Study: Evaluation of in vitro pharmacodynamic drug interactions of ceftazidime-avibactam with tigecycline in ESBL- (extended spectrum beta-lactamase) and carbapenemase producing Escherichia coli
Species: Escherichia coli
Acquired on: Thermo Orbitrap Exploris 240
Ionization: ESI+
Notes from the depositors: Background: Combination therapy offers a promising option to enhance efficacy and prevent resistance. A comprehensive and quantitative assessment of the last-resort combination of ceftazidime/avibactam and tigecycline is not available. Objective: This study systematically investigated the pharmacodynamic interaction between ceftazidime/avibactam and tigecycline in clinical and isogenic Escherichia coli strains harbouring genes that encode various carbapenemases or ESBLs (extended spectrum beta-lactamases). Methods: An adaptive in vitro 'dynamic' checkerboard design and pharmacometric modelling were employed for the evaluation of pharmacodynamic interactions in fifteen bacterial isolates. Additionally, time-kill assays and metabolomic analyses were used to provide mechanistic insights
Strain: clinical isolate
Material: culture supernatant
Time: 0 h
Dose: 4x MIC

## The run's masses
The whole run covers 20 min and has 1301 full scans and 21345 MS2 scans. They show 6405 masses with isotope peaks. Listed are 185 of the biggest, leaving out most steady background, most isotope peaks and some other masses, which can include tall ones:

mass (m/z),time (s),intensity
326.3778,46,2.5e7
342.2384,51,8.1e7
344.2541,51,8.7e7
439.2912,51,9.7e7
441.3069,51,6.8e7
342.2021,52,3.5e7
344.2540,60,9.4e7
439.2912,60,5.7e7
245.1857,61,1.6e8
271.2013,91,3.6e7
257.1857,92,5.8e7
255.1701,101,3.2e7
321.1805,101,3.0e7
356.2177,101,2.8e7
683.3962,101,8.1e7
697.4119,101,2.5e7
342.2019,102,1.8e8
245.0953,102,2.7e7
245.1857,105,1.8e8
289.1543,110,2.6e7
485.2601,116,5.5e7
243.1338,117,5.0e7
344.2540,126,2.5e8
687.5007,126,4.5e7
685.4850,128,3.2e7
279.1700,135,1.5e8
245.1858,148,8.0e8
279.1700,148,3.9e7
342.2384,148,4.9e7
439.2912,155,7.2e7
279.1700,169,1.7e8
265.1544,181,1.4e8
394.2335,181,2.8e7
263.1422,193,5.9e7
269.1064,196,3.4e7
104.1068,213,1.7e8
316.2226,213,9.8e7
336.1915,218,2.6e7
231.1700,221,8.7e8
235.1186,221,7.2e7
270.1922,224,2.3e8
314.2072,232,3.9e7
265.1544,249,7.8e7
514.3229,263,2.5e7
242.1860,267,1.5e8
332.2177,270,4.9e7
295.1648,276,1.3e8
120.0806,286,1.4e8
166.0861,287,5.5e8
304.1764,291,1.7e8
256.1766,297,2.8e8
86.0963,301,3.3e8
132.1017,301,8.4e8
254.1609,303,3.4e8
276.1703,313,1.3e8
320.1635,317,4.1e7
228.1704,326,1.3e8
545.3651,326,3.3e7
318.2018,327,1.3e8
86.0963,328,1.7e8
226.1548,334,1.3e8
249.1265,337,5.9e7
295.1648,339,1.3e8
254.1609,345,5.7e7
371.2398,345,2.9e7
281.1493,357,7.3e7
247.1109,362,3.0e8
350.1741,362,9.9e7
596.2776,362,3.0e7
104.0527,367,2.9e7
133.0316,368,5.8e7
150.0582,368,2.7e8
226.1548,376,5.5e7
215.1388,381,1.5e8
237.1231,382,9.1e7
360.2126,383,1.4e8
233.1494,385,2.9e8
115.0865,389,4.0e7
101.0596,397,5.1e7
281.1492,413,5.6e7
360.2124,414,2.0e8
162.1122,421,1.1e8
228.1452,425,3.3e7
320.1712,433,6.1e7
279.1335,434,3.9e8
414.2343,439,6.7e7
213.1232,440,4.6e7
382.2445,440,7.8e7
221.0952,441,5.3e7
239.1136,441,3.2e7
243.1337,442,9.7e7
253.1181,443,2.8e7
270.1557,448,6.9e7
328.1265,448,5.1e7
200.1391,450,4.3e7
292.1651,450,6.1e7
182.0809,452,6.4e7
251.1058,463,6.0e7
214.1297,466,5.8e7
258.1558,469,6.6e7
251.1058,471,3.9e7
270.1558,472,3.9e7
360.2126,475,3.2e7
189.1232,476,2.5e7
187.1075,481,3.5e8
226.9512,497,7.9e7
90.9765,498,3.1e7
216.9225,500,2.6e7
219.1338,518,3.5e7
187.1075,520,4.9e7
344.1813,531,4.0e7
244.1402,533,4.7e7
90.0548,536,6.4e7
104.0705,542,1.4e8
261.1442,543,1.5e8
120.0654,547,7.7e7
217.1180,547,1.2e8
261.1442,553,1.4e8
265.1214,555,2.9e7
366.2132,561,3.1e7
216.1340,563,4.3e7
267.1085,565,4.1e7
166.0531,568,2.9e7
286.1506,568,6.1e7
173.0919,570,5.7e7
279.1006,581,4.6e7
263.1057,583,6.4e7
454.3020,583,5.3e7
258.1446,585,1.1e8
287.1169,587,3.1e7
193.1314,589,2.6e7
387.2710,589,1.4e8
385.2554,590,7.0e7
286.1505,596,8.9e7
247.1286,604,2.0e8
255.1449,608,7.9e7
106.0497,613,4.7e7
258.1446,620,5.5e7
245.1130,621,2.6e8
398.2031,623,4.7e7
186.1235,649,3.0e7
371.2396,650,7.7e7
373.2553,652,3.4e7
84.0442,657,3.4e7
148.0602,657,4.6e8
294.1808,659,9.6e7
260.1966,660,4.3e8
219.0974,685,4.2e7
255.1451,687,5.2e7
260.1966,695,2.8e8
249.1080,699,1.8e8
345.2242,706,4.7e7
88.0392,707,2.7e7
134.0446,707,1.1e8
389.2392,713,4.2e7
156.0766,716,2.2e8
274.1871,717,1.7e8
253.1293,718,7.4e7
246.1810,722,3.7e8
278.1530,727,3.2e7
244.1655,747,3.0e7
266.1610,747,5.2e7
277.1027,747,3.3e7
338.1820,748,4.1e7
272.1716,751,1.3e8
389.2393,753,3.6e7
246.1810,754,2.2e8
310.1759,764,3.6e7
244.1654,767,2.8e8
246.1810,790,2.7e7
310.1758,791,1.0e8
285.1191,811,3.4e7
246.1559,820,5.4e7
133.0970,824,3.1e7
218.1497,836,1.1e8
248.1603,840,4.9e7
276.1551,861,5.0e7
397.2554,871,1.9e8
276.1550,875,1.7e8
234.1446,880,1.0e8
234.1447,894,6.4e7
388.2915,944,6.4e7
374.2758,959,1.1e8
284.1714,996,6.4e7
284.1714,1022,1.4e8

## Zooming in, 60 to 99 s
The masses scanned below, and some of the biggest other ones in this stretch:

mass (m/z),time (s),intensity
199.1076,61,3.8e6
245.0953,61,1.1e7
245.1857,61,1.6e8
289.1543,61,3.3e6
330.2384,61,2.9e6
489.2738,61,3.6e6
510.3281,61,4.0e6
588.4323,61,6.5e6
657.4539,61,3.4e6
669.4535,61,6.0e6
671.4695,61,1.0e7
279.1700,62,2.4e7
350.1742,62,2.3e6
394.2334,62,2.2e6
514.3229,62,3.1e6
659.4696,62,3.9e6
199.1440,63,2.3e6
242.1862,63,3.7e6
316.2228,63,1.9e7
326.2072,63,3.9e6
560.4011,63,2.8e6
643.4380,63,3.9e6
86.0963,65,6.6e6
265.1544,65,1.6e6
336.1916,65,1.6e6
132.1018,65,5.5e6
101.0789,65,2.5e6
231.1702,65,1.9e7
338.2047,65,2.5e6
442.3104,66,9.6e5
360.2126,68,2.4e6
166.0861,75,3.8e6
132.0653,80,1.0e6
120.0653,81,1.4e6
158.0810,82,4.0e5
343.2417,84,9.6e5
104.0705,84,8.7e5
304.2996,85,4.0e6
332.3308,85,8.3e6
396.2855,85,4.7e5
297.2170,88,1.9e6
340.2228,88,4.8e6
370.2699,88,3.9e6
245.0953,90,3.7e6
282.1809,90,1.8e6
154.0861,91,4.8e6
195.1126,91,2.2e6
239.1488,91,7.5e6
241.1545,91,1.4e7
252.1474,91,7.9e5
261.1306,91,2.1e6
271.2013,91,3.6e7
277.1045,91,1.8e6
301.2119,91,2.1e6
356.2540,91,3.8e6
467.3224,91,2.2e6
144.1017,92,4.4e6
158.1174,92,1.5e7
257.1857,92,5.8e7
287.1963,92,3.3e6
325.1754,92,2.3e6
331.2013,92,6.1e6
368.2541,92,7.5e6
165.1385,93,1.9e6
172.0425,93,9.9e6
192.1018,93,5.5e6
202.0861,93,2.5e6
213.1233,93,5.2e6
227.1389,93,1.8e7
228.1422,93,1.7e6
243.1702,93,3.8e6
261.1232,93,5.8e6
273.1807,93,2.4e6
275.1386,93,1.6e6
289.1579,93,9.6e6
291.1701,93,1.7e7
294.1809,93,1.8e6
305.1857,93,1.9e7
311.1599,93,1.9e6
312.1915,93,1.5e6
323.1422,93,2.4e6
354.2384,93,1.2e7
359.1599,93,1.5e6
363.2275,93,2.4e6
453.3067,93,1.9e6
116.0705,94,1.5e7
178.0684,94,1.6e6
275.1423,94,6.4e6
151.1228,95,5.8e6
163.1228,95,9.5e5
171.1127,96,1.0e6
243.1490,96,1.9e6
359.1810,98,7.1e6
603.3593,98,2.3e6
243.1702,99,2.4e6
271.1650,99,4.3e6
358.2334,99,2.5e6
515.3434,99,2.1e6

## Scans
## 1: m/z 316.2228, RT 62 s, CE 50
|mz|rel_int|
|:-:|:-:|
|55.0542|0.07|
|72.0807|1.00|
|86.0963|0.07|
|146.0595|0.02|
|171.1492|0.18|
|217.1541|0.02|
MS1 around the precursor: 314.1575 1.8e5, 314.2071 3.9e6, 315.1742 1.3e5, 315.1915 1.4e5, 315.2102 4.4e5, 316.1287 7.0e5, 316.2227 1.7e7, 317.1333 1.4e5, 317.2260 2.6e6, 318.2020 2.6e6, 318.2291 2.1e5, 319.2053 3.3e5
[M+H]+ of C15H29N3O4; probably CC(C)C(N)C(=O)NC(C(=O)NC(C(=O)O)C(C)C)C(C)C or a near isomer. Likely class: Polypeptides.
Assigned peaks: 171.1492 C9H19N2O+ loss of C6H11NO3; 86.0963 C5H12N+; 72.0807 C4H10N+; 55.0542 C4H7+

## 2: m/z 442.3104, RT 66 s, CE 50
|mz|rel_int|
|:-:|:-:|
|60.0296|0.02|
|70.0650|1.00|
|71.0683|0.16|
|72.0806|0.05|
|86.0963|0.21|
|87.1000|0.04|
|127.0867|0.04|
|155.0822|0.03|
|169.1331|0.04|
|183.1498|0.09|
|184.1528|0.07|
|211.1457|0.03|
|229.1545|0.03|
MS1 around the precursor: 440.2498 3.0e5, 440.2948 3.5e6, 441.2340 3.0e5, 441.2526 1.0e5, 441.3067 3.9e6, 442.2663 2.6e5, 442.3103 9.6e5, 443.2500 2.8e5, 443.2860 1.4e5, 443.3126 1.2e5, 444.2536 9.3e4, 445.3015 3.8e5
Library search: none. Ranked ion formulas (unconfirmed): C31H40NO+ 0.49. Low-mass fragments fit 86.0963 C5H12N+, 72.0806 C4H10N+, 70.0650 C4H8N+. Possible markers: 86.0963 (leucine or isoleucine immonium), 70.0650 (proline immonium).

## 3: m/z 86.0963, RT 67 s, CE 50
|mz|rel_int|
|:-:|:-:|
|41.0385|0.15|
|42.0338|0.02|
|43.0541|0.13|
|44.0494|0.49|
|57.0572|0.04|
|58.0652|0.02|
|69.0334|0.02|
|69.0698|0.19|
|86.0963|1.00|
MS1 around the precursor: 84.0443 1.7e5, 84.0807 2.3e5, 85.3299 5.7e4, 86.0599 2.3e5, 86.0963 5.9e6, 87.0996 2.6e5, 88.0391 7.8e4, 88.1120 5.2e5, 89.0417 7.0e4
The ion is C5H12N+. Possibly formed in the source.
Assigned peaks: 86.0963 C5H12N+ precursor; 69.0698 C5H9+ loss of NH3; 44.0494 C2H6N+ loss of C3H6; 43.0541 C3H7+ loss of C2H5N; 42.0338 C2H4N+ loss of C3H8; 41.0385 C3H5+ loss of C2H7N

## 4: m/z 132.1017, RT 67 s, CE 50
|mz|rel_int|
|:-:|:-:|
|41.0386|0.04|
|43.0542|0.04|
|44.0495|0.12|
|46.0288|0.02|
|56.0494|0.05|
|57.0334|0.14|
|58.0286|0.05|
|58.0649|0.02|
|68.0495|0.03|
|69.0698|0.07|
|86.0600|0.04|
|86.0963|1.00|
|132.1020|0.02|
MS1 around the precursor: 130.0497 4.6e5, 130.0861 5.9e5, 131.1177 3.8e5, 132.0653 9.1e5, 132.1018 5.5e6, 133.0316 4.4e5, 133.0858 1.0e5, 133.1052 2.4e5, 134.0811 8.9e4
Formula C6H13NO2, ion [M+H]+. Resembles Leucine (C(C)(C)CC(N)C(=O)O) but not peak for peak; possibly an isomer. Alternative with the same formula: Norleucine (CCCCC(N)C(=O)O). Class: Organic acids and derivatives / Carboxylic acids and derivatives.
Assigned peaks: 132.1020 C6H14NO2+ precursor; 86.0963 C5H12N+ loss of CH2O2; 69.0698 C5H9+ loss of CH5NO2; 44.0495 C2H6N+ loss of C4H8O2; 43.0542 C3H7+ loss of C3H7NO2; 41.0386 C3H5+ loss of C3H9NO2

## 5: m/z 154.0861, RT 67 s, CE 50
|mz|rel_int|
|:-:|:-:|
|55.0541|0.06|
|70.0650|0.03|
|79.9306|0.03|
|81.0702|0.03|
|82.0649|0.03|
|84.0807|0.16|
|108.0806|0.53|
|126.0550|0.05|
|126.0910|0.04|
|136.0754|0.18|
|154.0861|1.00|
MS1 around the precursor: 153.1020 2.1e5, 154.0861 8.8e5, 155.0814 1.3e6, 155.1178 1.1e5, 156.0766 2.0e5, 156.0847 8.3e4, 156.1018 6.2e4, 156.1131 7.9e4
The ion is C8H12NO2+.
Chance of each structure for C8H11NO2 [M+H]+: 3-pyrrolidin-1-yl-2H-furan-5-one, O=C1C=C(N2CCCC2)CO1, p=0.13; something else, p=0.87
Assigned peaks: 154.0861 C8H12NO2+ precursor; 136.0754 C8H10NO+ loss of H2O; 126.0910 C7H12NO+ loss of CO; 126.0550 C6H8NO2+ loss of C2H4; 108.0806 C7H10N+ loss of CH2O2; 84.0807 C5H10N+ loss of C3H2O2; 82.0649 C5H8N+ loss of C3H4O2; 81.0702 C6H9+ loss of C2H3NO2; 70.0650 C4H8N+ loss of C4H4O2; 55.0541 C4H7+ loss of C4H5NO2

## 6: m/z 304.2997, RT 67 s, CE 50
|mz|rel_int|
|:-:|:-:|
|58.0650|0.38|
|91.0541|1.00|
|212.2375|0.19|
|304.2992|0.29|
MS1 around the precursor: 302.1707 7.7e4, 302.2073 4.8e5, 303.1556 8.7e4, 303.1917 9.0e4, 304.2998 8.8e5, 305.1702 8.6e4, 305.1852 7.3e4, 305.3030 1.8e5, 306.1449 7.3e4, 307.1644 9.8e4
The ion is C21H38N+. Likely class: Benzene and substituted derivatives.
Assigned peaks: 304.2992 C21H38N+ precursor; 212.2375 C14H30N+ loss of C7H8; 91.0541 C7H7+; 58.0650 C3H8N+

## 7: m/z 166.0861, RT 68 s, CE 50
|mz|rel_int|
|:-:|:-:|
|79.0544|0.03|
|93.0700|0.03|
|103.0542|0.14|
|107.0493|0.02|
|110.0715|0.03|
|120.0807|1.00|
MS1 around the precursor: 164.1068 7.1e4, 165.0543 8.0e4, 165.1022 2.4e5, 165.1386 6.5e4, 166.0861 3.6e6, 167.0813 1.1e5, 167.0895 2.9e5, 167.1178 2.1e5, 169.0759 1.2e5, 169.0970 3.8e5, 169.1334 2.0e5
Putatively Phenylalanine (C9H11NO2, [M+H]+): NC(Cc1ccccc1)C(=O)O.
Assigned peaks: 120.0807 C8H10N+ loss of CH2O2; 107.0493 C7H7O+ loss of C2H5NO; 103.0542 C8H7+ loss of CH5NO2; 93.0700 C7H9+ loss of C2H3NO2; 79.0544 C6H7+ loss of C3H5NO2

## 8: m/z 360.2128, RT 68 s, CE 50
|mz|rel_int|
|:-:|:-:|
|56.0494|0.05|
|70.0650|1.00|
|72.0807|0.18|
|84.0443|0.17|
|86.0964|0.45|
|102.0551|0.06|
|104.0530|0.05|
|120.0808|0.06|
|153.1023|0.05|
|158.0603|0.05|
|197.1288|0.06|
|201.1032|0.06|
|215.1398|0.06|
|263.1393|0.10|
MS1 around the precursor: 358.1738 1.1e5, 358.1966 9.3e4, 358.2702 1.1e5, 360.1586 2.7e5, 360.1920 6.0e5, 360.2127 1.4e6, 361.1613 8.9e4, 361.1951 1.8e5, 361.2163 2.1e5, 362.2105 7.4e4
C16H30N3O6+; most likely C16H29N3O6 as [M+H]+. No structure assigned.
Assigned peaks: 263.1393 C14H19N2O3+; 215.1398 C10H19N2O3+ loss of C6H11NO3; 197.1288 C10H17N2O2+ loss of C6H13NO4; 158.0603 C10H8NO+; 153.1023 C8H13N2O+; 120.0808 C8H10N+; 102.0551 C4H8NO2+; 86.0964 C5H12N+; 84.0443 C4H6NO+; 72.0807 C4H10N+; 70.0650 C4H8N+; 56.0494 C3H6N+

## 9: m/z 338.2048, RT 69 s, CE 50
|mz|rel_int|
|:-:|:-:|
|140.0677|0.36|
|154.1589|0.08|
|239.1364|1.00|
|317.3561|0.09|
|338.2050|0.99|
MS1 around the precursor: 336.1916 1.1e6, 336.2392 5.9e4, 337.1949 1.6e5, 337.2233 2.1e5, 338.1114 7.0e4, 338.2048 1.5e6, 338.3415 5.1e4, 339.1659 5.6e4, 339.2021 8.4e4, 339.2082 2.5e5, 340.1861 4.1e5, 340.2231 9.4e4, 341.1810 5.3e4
Comes out with scan 1, and together they fit one molecule, C15H29N3O4, as [M+H]+ there and [M+Na]+ here. The ion is then C15H29N3NaO4+.
Chance of each structure for C15H29N3O4 [M+Na]+: Ala-Ile-Ile, CCC(C)C(NC(=O)C(NC(=O)C(C)N)C(C)CC)C(=O)O, p=0.08; CC(C)C(N)C(=O)NC(C(=O)NC(C(=O)O)C(C)C)C(C)C, p=0.07; Ile-Ala-Ile, CCC(C)C(N)C(=O)NC(C)C(=O)NC(C(=O)O)C(C)CC, p=0.06; something else, p=0.79
Assigned peaks: 338.2050 C15H29N3NaO4+ precursor; 239.1364 C10H20N2NaO3+ loss of C5H9NO; 154.1589 C10H20N+ loss of C5H9N2NaO4; 140.0677 C5H11NNaO2+ loss of C10H18N2O2

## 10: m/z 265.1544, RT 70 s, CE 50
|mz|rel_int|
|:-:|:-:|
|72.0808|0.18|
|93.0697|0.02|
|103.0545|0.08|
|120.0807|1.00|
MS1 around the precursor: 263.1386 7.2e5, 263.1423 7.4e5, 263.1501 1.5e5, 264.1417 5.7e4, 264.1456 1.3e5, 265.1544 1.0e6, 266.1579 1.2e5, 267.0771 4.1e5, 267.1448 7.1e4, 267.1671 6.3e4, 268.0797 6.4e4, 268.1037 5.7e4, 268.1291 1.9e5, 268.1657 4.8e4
[M+H]+ of C14H20N2O3; probably Phenylalanylvaline, CC(C)C(NC(=O)C(N)Cc1ccccc1)C(=O)O or a near isomer. Likely class: Carboxylic acids and derivatives.
Assigned peaks: 120.0807 C8H10N+ loss of C6H11NO3; 103.0545 C8H7+ loss of C6H14N2O3; 72.0808 C4H10N+ loss of C10H11NO3

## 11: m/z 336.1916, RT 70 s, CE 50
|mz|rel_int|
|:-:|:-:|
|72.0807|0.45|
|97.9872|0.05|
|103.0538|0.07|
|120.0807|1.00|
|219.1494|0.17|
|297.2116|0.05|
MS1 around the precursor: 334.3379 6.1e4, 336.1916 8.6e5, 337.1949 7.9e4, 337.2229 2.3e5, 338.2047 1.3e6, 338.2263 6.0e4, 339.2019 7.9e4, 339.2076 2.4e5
C17H26N3O4+; most likely C17H25N3O4 as [M+H]+. No structure assigned.
Assigned peaks: 219.1494 C13H19N2O+ loss of C4H7NO3; 120.0807 C8H10N+; 103.0538 C8H7+; 97.9872 C3NO3+; 72.0807 C4H10N+

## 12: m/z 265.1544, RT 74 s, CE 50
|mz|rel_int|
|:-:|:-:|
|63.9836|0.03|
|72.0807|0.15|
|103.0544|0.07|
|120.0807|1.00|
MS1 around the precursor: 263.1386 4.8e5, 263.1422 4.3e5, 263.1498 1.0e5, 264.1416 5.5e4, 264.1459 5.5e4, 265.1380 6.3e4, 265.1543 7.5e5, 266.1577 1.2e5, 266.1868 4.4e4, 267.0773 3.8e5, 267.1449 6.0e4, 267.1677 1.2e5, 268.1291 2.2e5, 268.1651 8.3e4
[M+H]+ of C14H20N2O3; probably Phenylalanylvaline, CC(C)C(NC(=O)C(N)Cc1ccccc1)C(=O)O or a near isomer. Likely class: Carboxylic acids and derivatives.
Assigned peaks: 120.0807 C8H10N+ loss of C6H11NO3; 103.0544 C8H7+ loss of C6H14N2O3; 72.0807 C4H10N+ loss of C10H11NO3

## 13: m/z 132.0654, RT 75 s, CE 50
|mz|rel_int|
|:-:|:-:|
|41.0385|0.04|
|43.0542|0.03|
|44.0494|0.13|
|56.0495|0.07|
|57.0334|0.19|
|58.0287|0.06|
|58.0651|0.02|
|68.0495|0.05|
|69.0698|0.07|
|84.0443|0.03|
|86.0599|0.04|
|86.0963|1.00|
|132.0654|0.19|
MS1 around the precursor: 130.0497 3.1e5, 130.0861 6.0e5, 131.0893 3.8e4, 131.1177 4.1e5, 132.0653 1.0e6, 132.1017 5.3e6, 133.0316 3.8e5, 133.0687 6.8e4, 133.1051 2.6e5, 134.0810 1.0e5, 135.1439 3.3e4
The ion is C5H10NO3+. Much of the strong signal is not assigned to this ion. The spectrum may be mixed.

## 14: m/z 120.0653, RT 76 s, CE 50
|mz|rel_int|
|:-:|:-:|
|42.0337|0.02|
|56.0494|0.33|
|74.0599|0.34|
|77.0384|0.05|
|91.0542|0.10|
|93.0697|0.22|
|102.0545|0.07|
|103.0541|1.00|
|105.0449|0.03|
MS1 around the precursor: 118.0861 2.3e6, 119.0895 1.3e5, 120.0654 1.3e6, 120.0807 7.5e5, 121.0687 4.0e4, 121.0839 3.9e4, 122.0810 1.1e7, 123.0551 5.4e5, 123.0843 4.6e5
The ion is C4H10NO3+.

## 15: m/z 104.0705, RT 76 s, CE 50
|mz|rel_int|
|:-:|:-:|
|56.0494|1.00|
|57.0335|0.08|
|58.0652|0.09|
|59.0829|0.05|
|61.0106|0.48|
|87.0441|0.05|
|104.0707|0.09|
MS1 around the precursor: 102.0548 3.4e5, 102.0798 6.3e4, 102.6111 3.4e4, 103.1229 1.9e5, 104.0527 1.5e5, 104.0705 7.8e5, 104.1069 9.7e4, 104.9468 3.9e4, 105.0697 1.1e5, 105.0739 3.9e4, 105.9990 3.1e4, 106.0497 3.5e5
C4H10NO2+; most likely C4H9NO2 as [M+H]+. No structure assigned.
Chance of each structure for C4H9NO2 [M+H]+: (3-aminooxetan-3-yl)methanol, NC1(CO)COC1, p=0.11; something else, p=0.89
Assigned peaks: 104.0707 C4H10NO2+ precursor; 87.0441 C4H7O2+ loss of NH3; 58.0652 C3H8N+ loss of CH2O2; 57.0335 C3H5O+ loss of CH5NO; 56.0494 C3H6N+ loss of CH4O2

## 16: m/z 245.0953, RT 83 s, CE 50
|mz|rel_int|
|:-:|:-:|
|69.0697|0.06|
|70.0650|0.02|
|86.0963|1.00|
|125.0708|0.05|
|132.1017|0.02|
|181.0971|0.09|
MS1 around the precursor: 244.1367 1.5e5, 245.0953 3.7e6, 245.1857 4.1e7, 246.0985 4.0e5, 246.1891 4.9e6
C10H17N2O3S+; most likely C10H16N2O3S as [M+H]+. No structure assigned. Likely class: Carboxylic acids and derivatives. The spectrum may be mixed.
Chance of each structure for C10H16N2O3S [M+H]+: Cyclo(L-Pro-OMet), C[S+]([O-])CCC1NC(=O)C2CCCN2C1=O, p=0.15; something else, p=0.85
Assigned peaks: 181.0971 C9H13N2O2+ loss of CH4OS; 125.0708 C6H9N2O+ loss of C4H8O2S; 86.0963 C5H12N+ loss of C5H5NO3S; 69.0697 C5H9+ loss of C5H8N2O3S

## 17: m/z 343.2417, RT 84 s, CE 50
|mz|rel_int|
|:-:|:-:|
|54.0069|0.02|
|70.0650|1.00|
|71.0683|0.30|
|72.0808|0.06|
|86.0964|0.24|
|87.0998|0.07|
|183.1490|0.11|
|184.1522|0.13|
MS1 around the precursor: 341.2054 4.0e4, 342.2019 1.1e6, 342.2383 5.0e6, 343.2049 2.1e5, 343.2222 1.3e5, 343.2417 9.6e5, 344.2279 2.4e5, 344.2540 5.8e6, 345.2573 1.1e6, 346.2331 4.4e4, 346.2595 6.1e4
Tentatively diprotin A, CCC(C)C(N)C(=O)N1CCCC1C(=O)NC(C(=O)O)C(C)CC or a related isomer (C17H31N3O4, [M+H]+). What was isolated is the M+1 isotope of that ion.

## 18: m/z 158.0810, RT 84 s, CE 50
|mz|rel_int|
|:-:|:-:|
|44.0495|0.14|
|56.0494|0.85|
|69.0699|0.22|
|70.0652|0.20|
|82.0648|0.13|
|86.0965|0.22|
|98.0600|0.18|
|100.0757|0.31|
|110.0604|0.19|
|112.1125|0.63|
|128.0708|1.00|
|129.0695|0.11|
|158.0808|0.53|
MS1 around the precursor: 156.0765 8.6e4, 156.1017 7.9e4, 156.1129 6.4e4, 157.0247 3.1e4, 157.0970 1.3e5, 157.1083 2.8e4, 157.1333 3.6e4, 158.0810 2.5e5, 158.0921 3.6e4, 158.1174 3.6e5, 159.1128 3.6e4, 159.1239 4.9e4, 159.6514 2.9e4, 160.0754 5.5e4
The ion is C7H12NO3+.
Assigned peaks: 158.0808 C7H12NO3+ precursor; 128.0708 C6H10NO2+ loss of CH2O; 110.0604 C6H8NO+ loss of CH4O2; 100.0757 C5H10NO+ loss of C2H2O2; 98.0600 C5H8NO+ loss of C2H4O2; 86.0965 C5H12N+ loss of C2O3; 82.0648 C5H8N+ loss of C2H4O3; 70.0652 C4H8N+ loss of C3H4O3; 69.0699 C5H9+ loss of C2H3NO3; 56.0494 C3H6N+ loss of C4H6O3; 44.0495 C2H6N+ loss of C5H6O3

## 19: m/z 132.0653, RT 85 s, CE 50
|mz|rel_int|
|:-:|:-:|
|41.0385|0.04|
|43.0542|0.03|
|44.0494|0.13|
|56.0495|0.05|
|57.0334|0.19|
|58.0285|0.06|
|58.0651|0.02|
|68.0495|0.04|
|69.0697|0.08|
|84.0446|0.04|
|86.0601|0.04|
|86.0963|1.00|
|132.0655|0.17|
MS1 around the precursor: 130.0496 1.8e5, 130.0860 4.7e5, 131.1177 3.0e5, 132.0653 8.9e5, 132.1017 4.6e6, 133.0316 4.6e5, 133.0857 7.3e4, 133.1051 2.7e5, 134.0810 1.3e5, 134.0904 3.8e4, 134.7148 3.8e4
The ion is C5H10NO3+. Much of the strong signal is not assigned to this ion. The spectrum may be mixed.

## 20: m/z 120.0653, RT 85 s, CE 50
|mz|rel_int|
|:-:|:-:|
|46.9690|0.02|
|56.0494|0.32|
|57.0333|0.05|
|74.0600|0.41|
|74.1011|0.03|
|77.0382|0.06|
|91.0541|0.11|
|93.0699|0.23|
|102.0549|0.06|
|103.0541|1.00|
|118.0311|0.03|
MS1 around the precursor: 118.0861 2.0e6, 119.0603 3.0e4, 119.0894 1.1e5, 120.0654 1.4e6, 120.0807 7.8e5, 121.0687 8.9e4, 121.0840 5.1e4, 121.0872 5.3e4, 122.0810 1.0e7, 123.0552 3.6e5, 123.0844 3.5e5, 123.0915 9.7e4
The ion is C4H10NO3+.

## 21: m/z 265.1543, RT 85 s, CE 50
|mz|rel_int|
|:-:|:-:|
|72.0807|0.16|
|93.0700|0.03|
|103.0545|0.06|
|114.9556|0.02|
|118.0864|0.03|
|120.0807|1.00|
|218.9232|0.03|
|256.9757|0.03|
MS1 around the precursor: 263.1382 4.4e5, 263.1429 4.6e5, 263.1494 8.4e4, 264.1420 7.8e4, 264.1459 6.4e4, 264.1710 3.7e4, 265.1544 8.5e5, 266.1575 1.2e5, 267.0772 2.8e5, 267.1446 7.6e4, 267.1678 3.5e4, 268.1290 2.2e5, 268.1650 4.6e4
[M+H]+ of C14H20N2O3; probably Phenylalanylvaline, CC(C)C(NC(=O)C(N)Cc1ccccc1)C(=O)O or a near isomer. Likely class: Carboxylic acids and derivatives.
Assigned peaks: 120.0807 C8H10N+ loss of C6H11NO3; 103.0545 C8H7+ loss of C6H14N2O3; 72.0807 C4H10N+ loss of C10H11NO3

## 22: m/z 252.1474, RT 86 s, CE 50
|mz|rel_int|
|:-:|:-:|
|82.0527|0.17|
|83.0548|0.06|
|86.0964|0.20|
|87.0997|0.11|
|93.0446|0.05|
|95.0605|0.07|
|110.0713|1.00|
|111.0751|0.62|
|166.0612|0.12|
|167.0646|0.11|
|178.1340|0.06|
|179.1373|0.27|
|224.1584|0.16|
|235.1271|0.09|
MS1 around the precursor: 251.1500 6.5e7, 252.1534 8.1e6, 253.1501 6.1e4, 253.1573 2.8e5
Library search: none. No confident formula. Low-mass fragments fit 110.0713 C5H8N3+, 95.0605 C5H7N2+, 93.0446 C5H5N2+, 86.0964 C5H12N+. Possible markers: 110.0713 (histidine immonium), 86.0964 (leucine or isoleucine immonium). The spectrum may be mixed.

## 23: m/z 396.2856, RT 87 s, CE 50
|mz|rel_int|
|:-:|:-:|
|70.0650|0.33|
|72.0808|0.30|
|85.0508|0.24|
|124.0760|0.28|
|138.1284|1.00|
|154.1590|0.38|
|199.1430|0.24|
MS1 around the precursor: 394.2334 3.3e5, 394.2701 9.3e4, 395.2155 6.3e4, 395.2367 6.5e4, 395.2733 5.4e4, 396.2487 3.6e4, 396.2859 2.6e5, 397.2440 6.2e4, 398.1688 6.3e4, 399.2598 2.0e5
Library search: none. No confident formula. Low-mass fragments fit 154.1590 C10H20N+, 124.0760 C7H10NO+, 72.0808 C4H10N+, 70.0650 C4H8N+. Possible markers: 70.0650 (proline immonium).

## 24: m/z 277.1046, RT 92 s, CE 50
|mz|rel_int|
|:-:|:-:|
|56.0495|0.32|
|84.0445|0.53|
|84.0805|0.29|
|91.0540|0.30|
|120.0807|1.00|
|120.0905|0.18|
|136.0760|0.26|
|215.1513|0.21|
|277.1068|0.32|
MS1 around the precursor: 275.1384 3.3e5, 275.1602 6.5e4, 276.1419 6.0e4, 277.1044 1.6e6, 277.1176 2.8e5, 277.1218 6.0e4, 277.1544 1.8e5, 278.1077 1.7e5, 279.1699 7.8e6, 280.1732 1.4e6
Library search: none. No confident formula. Low-mass fragments fit 136.0760 C8H10NO+, 120.0807 C8H10N+, 91.0540 C7H7+, 84.0805 C5H10N+, 84.0445 C4H6NO+, 56.0495 C3H6N+. Possible markers: 136.0760 (tyrosine immonium), 120.0807 (phenylalanine immonium), 91.0540 (benzyl or tropylium).

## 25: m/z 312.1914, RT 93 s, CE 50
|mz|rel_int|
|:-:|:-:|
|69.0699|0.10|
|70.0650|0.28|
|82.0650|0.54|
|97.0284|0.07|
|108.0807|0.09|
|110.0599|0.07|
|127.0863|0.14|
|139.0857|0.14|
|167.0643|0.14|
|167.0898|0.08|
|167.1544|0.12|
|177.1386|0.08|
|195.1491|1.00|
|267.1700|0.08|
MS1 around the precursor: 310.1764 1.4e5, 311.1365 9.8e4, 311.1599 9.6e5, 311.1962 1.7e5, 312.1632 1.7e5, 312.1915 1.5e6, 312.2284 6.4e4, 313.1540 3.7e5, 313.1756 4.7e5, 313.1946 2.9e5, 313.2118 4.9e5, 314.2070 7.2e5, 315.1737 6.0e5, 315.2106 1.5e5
Ion formula probably C15H26N3O4+.
Assigned peaks: 267.1700 C14H23N2O3+ loss of CH3NO; 195.1491 C11H19N2O+ loss of C4H7NO3; 177.1386 C11H17N2+ loss of C4H9NO4; 167.1544 C10H19N2+ loss of C5H7NO4; 139.0857 C7H11N2O+ loss of C8H15NO3; 127.0863 C6H11N2O+ loss of C9H15NO3; 110.0599 C6H8NO+; 108.0807 C7H10N+; 97.0284 C5H5O2+; 82.0650 C5H8N+; 70.0650 C4H8N+; 69.0699 C5H9+

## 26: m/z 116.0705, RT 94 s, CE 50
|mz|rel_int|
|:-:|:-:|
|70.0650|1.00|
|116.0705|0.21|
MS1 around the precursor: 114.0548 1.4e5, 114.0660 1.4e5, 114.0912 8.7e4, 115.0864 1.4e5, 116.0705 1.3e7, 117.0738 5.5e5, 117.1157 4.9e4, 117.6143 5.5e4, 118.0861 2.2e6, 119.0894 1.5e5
C5H10NO2+; most likely C5H9NO2 as [M+H]+. No structure assigned. Likely class: Carboxylic acids and derivatives. This scan alone may not settle the call.
Chance of each structure for C5H9NO2 [M+H]+: Proline, O=C(O)C1CCCN1, p=0.33; something else, p=0.67
Assigned peaks: 116.0705 C5H10NO2+ precursor; 70.0650 C4H8N+ loss of CH2O2

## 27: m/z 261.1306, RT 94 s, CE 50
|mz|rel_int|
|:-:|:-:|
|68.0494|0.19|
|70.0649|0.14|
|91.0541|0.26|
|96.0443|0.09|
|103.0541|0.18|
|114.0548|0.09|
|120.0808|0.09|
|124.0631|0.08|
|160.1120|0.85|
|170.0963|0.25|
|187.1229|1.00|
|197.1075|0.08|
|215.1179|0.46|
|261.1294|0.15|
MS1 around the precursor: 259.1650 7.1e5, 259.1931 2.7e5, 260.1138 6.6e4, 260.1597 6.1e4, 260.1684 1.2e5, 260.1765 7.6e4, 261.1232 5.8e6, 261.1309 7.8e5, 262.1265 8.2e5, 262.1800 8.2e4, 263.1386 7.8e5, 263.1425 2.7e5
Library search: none. No confident formula. Low-mass fragments fit 120.0808 C8H10N+, 114.0548 C5H8NO2+, 103.0541 C8H7+, 96.0443 C5H6NO+, 91.0541 C7H7+, 70.0649 C4H8N+, 68.0494 C4H6N+. Possible markers: 91.0541 (benzyl or tropylium). The spectrum may be mixed.

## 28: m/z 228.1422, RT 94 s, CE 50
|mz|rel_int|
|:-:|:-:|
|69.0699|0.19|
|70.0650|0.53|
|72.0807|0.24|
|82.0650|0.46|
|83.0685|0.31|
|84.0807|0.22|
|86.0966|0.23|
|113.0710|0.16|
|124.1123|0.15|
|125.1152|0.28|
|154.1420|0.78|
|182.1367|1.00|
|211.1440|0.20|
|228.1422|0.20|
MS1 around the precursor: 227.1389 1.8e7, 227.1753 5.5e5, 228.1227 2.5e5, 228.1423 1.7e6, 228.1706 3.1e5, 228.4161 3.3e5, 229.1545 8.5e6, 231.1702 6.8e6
C11H19N2O3+; most likely C11H18N2O3 as [M+H]+. No structure assigned. Likely class: Carboxylic acids and derivatives. What was isolated is the M+1 isotope of that ion.

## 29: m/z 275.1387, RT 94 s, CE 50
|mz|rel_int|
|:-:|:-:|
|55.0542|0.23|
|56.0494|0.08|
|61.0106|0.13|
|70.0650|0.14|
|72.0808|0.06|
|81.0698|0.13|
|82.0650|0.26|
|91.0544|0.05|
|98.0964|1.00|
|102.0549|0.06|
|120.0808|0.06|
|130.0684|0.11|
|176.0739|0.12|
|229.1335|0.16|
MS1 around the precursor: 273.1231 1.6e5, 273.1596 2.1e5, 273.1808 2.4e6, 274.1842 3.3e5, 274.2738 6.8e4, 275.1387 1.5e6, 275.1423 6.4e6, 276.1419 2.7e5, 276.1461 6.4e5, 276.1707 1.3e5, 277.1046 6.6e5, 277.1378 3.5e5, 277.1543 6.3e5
C15H19N2O3+; most likely C15H18N2O3 as [M+H]+. No structure assigned. This scan alone may not settle the call. The spectrum may be mixed.
Assigned peaks: 229.1335 C14H17N2O+ loss of CH2O2; 120.0808 C8H10N+ loss of C7H9NO3; 102.0549 C4H8NO2+ loss of C11H11NO; 98.0964 C6H12N+ loss of C9H7NO3; 91.0544 C7H7+ loss of C8H12N2O3; 82.0650 C5H8N+ loss of C10H11NO3; 81.0698 C6H9+ loss of C9H10N2O3; 72.0808 C4H10N+; 70.0650 C4H8N+; 56.0494 C3H6N+; 55.0542 C4H7+

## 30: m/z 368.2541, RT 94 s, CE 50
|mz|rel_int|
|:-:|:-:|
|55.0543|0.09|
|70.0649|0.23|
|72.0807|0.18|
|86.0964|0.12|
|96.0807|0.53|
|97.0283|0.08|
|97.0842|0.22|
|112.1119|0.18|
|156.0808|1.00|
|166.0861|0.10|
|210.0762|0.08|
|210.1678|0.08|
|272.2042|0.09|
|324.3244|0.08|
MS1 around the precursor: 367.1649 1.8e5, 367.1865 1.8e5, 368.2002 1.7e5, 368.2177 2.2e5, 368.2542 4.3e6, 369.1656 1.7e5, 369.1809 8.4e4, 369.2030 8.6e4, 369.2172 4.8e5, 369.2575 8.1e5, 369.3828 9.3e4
C19H34N3O4+; most likely C19H33N3O4 as [M+H]+. No structure assigned. This scan alone may not settle the call.
Assigned peaks: 210.0762 C10H12NO4+ loss of C9H22N2; 166.0861 C9H12NO2+; 156.0808 C11H10N+; 112.1119 C7H14N+; 97.0283 C5H5O2+; 96.0807 C6H10N+; 86.0964 C5H12N+; 72.0807 C4H10N+; 70.0649 C4H8N+; 55.0543 C4H7+

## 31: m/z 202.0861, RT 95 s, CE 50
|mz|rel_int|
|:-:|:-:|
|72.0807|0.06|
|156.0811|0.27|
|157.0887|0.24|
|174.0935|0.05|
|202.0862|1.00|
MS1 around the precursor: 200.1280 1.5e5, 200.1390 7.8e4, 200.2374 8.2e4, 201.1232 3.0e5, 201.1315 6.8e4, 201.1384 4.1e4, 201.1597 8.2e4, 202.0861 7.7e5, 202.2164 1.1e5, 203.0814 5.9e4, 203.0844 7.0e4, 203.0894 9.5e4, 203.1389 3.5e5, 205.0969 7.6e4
C12H12NO2+; most likely C12H11NO2 as [M+H]+. No structure assigned.
Chance of each structure for C12H11NO2 [M+H]+: 2-quinolin-6-ylpropanoic acid, CC(C(=O)O)c1ccc2ncccc2c1, p=0.13; 2-(4-pyrrol-1-ylphenyl)acetic acid, O=C(O)Cc1ccc(-n2cccc2)cc1, p=0.04; something else, p=0.83
Assigned peaks: 202.0862 C12H12NO2+ precursor; 157.0887 C11H11N+•; 156.0811 C11H10N+ loss of CH2O2

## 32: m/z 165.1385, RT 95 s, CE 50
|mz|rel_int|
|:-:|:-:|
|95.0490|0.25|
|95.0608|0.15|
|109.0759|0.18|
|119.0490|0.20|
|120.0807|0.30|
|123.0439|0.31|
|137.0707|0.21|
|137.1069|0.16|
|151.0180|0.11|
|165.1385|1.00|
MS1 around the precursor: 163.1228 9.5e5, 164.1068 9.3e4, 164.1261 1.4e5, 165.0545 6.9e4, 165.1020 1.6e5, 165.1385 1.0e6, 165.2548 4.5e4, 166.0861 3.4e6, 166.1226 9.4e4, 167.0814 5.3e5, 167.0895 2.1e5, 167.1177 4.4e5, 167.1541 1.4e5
Ion formula probably C10H17N2+.

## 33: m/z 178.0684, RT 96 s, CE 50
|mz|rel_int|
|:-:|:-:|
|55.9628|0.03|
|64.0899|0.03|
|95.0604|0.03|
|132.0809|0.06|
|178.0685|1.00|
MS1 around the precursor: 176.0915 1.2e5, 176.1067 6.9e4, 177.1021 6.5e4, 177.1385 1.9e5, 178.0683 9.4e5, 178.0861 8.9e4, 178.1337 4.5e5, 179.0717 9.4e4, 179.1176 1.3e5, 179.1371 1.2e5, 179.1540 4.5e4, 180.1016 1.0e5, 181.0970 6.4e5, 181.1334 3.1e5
The ion is C10H12NS+. This scan alone may not settle the call.

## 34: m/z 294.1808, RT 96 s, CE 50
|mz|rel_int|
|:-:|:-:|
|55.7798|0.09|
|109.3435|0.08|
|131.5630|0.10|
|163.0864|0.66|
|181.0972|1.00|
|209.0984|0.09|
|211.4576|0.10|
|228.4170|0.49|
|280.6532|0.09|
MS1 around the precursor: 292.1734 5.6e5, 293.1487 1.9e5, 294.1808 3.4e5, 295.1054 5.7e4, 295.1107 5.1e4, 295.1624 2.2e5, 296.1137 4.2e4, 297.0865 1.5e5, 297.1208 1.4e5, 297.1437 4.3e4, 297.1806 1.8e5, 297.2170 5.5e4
C15H24N3O3+; most likely C15H23N3O3 as [M+H]+. No structure assigned.
Assigned peaks: 181.0972 C9H13N2O2+ loss of C6H11NO; 163.0864 C9H11N2O+ loss of C6H13NO2

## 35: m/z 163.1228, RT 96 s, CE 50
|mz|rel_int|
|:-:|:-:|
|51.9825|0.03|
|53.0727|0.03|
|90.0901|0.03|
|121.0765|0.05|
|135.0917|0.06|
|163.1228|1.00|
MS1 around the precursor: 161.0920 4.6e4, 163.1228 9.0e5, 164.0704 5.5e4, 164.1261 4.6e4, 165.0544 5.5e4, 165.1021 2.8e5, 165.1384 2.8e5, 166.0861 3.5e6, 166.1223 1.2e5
C10H15N2+; most likely C10H14N2 as [M+H]+. No structure assigned.
Assigned peaks: 163.1228 C10H15N2+ precursor; 135.0917 C8H11N2+ loss of C2H4; 121.0765 C7H9N2+ loss of C3H6

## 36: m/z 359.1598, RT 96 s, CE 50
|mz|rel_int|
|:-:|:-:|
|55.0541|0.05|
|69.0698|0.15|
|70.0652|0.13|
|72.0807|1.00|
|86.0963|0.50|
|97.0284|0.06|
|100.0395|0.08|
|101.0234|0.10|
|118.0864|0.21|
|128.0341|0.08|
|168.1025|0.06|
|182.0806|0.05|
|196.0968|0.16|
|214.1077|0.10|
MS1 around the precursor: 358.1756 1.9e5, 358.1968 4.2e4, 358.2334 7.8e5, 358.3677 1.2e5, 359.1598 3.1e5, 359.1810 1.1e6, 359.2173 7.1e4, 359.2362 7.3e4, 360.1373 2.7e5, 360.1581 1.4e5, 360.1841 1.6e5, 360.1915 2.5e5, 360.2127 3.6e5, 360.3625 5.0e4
C19H23N2O5+; most likely C19H22N2O5 as [M+H]+. No structure assigned. Likely class: Carboxylic acids and derivatives. This scan alone may not settle the call. The spectrum may be mixed.
Assigned peaks: 214.1077 C10H16NO4+ loss of C9H7NO; 196.0968 C10H14NO3+ loss of C9H9NO2; 182.0806 C9H12NO3+ loss of C10H11NO2; 168.1025 C9H14NO2+ loss of C10H9NO3; 128.0341 C5H6NO3+; 118.0864 C5H12NO2+; 101.0234 C4H5O3+; 100.0395 C4H6NO2+; 97.0284 C5H5O2+; 86.0963 C5H12N+; 72.0807 C4H10N+; 70.0652 C4H8N+; 69.0698 C5H9+; 55.0541 C4H7+

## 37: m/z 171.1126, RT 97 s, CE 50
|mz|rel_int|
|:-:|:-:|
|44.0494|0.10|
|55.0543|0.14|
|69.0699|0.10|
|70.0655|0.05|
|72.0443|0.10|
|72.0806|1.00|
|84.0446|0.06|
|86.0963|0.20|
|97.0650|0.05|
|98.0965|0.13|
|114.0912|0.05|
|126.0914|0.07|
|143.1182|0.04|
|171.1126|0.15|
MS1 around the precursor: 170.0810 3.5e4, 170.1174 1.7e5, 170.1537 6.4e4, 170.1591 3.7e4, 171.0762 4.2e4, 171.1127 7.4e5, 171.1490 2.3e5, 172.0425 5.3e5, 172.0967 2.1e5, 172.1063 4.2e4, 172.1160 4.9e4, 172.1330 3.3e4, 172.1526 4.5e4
The ion is C8H15N2O2+. This scan alone may not settle the call.
Assigned peaks: 171.1126 C8H15N2O2+ precursor; 126.0914 C7H12NO+ loss of CH3NO; 114.0912 C6H12NO+ loss of C2H3NO; 98.0965 C6H12N+ loss of C2H3NO2; 97.0650 C6H9O+ loss of C2H6N2O; 86.0963 C5H12N+ loss of C3H3NO2; 84.0446 C4H6NO+ loss of C4H9NO; 72.0806 C4H10N+ loss of C4H5NO2; 72.0443 C3H6NO+ loss of C5H9NO; 70.0655 C4H8N+ loss of C4H7NO2; 69.0699 C5H9+ loss of C3H6N2O2; 55.0543 C4H7+ loss of C4H8N2O2; 44.0494 C2H6N+ loss of C6H9NO2

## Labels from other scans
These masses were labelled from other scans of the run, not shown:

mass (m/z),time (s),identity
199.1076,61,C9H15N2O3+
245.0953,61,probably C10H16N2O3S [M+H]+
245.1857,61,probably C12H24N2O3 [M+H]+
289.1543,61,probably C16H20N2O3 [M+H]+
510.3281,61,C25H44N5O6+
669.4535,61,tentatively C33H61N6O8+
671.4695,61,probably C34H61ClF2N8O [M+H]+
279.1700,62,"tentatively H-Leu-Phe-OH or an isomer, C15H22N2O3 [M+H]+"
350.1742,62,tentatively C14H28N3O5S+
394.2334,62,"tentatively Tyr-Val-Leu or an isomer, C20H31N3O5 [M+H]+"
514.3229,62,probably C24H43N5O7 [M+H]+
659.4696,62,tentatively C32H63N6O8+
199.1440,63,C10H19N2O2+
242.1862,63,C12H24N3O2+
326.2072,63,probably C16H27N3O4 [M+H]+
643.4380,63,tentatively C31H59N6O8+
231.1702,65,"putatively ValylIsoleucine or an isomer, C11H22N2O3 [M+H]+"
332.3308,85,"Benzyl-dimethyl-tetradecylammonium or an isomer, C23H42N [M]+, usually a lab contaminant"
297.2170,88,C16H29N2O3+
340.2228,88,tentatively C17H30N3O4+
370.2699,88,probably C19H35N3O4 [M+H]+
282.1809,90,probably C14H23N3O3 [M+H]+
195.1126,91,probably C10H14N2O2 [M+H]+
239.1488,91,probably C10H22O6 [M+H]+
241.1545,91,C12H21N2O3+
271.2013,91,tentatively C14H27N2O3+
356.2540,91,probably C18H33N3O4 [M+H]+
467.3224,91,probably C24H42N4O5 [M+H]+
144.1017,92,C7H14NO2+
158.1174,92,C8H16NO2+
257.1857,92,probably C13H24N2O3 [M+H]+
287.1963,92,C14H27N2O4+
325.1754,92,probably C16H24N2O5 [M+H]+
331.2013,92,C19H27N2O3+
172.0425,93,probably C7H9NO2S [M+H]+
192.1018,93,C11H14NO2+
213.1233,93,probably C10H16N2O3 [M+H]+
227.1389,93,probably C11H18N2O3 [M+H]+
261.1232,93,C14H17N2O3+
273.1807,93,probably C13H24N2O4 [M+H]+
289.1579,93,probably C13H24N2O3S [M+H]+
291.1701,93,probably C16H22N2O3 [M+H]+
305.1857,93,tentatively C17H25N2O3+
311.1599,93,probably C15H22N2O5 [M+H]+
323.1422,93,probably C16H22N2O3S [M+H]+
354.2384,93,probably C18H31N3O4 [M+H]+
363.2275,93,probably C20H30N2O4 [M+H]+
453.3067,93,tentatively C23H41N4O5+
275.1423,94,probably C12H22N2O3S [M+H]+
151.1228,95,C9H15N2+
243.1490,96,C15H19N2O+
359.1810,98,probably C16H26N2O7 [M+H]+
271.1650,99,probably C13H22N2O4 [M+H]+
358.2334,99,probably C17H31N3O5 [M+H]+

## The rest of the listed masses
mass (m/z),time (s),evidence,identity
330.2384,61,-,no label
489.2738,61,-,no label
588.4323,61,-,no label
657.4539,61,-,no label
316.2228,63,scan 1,"likely CC(C)C(N)C(=O)NC(C(=O)NC(C(=O)O)C(C)C)C(C)C or an isomer, C15H29N3O4 [M+H]+"
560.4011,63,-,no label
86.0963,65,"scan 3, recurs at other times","C5H12N+ (perhaps background, or a peak's tail)"
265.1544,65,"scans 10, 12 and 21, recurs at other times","likely Phenylalanylvaline or an isomer, C14H20N2O3 [M+H]+ (perhaps background, or a peak's tail)"
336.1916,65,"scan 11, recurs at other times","probably C17H25N3O4 [M+H]+ (perhaps background, or a peak's tail)"
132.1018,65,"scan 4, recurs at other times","tentatively Leucine or an isomer, C6H13NO2 [M+H]+ (perhaps background, or a peak's tail)"
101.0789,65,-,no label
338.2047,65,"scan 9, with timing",probably [M+Na]+ of the molecule that gives 316.2228 (likely CC(C)C(N)C(=O)NC(C(=O)NC(C(=O)O)C(C)C)C(C)C or an isomer)
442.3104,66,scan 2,no label
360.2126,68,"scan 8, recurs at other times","probably C16H29N3O6 [M+H]+ (perhaps background, or a peak's tail)"
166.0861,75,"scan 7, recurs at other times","putatively Phenylalanine, C9H11NO2 [M+H]+ (perhaps background, or a peak's tail)"
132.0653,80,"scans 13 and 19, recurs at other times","probably C5H10NO3+ (the spectrum may be mixed) (perhaps background, or a peak's tail)"
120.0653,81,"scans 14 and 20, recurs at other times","probably C4H10NO3+ (perhaps background, or a peak's tail)"
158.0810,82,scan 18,C7H12NO3+
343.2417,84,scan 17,perhaps an isotope peak of C17H32N3O4+
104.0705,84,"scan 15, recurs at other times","probably C4H9NO2 [M+H]+ (perhaps background, or a peak's tail)"
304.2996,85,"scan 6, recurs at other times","C21H38N+ (perhaps background, or a peak's tail)"
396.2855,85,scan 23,no label
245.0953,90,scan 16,probably C10H16N2O3S [M+H]+ (the spectrum may be mixed)
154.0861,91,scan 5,C8H12NO2+
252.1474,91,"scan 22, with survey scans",probably an isotope peak of 251.1500
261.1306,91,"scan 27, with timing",probably [M+Na]+ of the molecule that gives 239.1488 (C10H22O6)
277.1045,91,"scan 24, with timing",probably [M+K]+ of the molecule that gives 239.1488 (C10H22O6)
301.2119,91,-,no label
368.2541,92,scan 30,probably C19H33N3O4 [M+H]+
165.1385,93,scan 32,tentatively C10H17N2+
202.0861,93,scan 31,probably C12H11NO2 [M+H]+
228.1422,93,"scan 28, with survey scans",probably an isotope peak of 227.1389
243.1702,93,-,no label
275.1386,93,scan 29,probably C15H18N2O3 [M+H]+ (the spectrum may be mixed)
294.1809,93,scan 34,probably C15H23N3O3 [M+H]+
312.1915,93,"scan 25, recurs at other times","tentatively C15H26N3O4+ (perhaps background, or a peak's tail)"
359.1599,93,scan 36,probably C19H22N2O5 [M+H]+ (the spectrum may be mixed)
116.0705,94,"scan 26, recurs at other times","probably C5H9NO2 [M+H]+ (perhaps background, or a peak's tail)"
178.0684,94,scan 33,probably C10H12NS+
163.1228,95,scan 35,probably C10H14N2 [M+H]+
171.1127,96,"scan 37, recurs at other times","probably C8H15N2O2+ (perhaps background, or a peak's tail)"
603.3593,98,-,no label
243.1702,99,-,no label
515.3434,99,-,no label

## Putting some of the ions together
- At 63 s, 2 masses probably come from one molecule, likely CC(C)C(N)C(=O)NC(C(=O)NC(C(=O)O)C(C)C)C(C)C or an isomer (C15H29N3O4): 316.2228 [M+H]+ and 338.2047 [M+Na]+.
- At 91 s, 3 masses probably come from one molecule, C10H22O6: 239.1488 [M+H]+, 261.1306 [M+Na]+ and 277.1045 [M+K]+.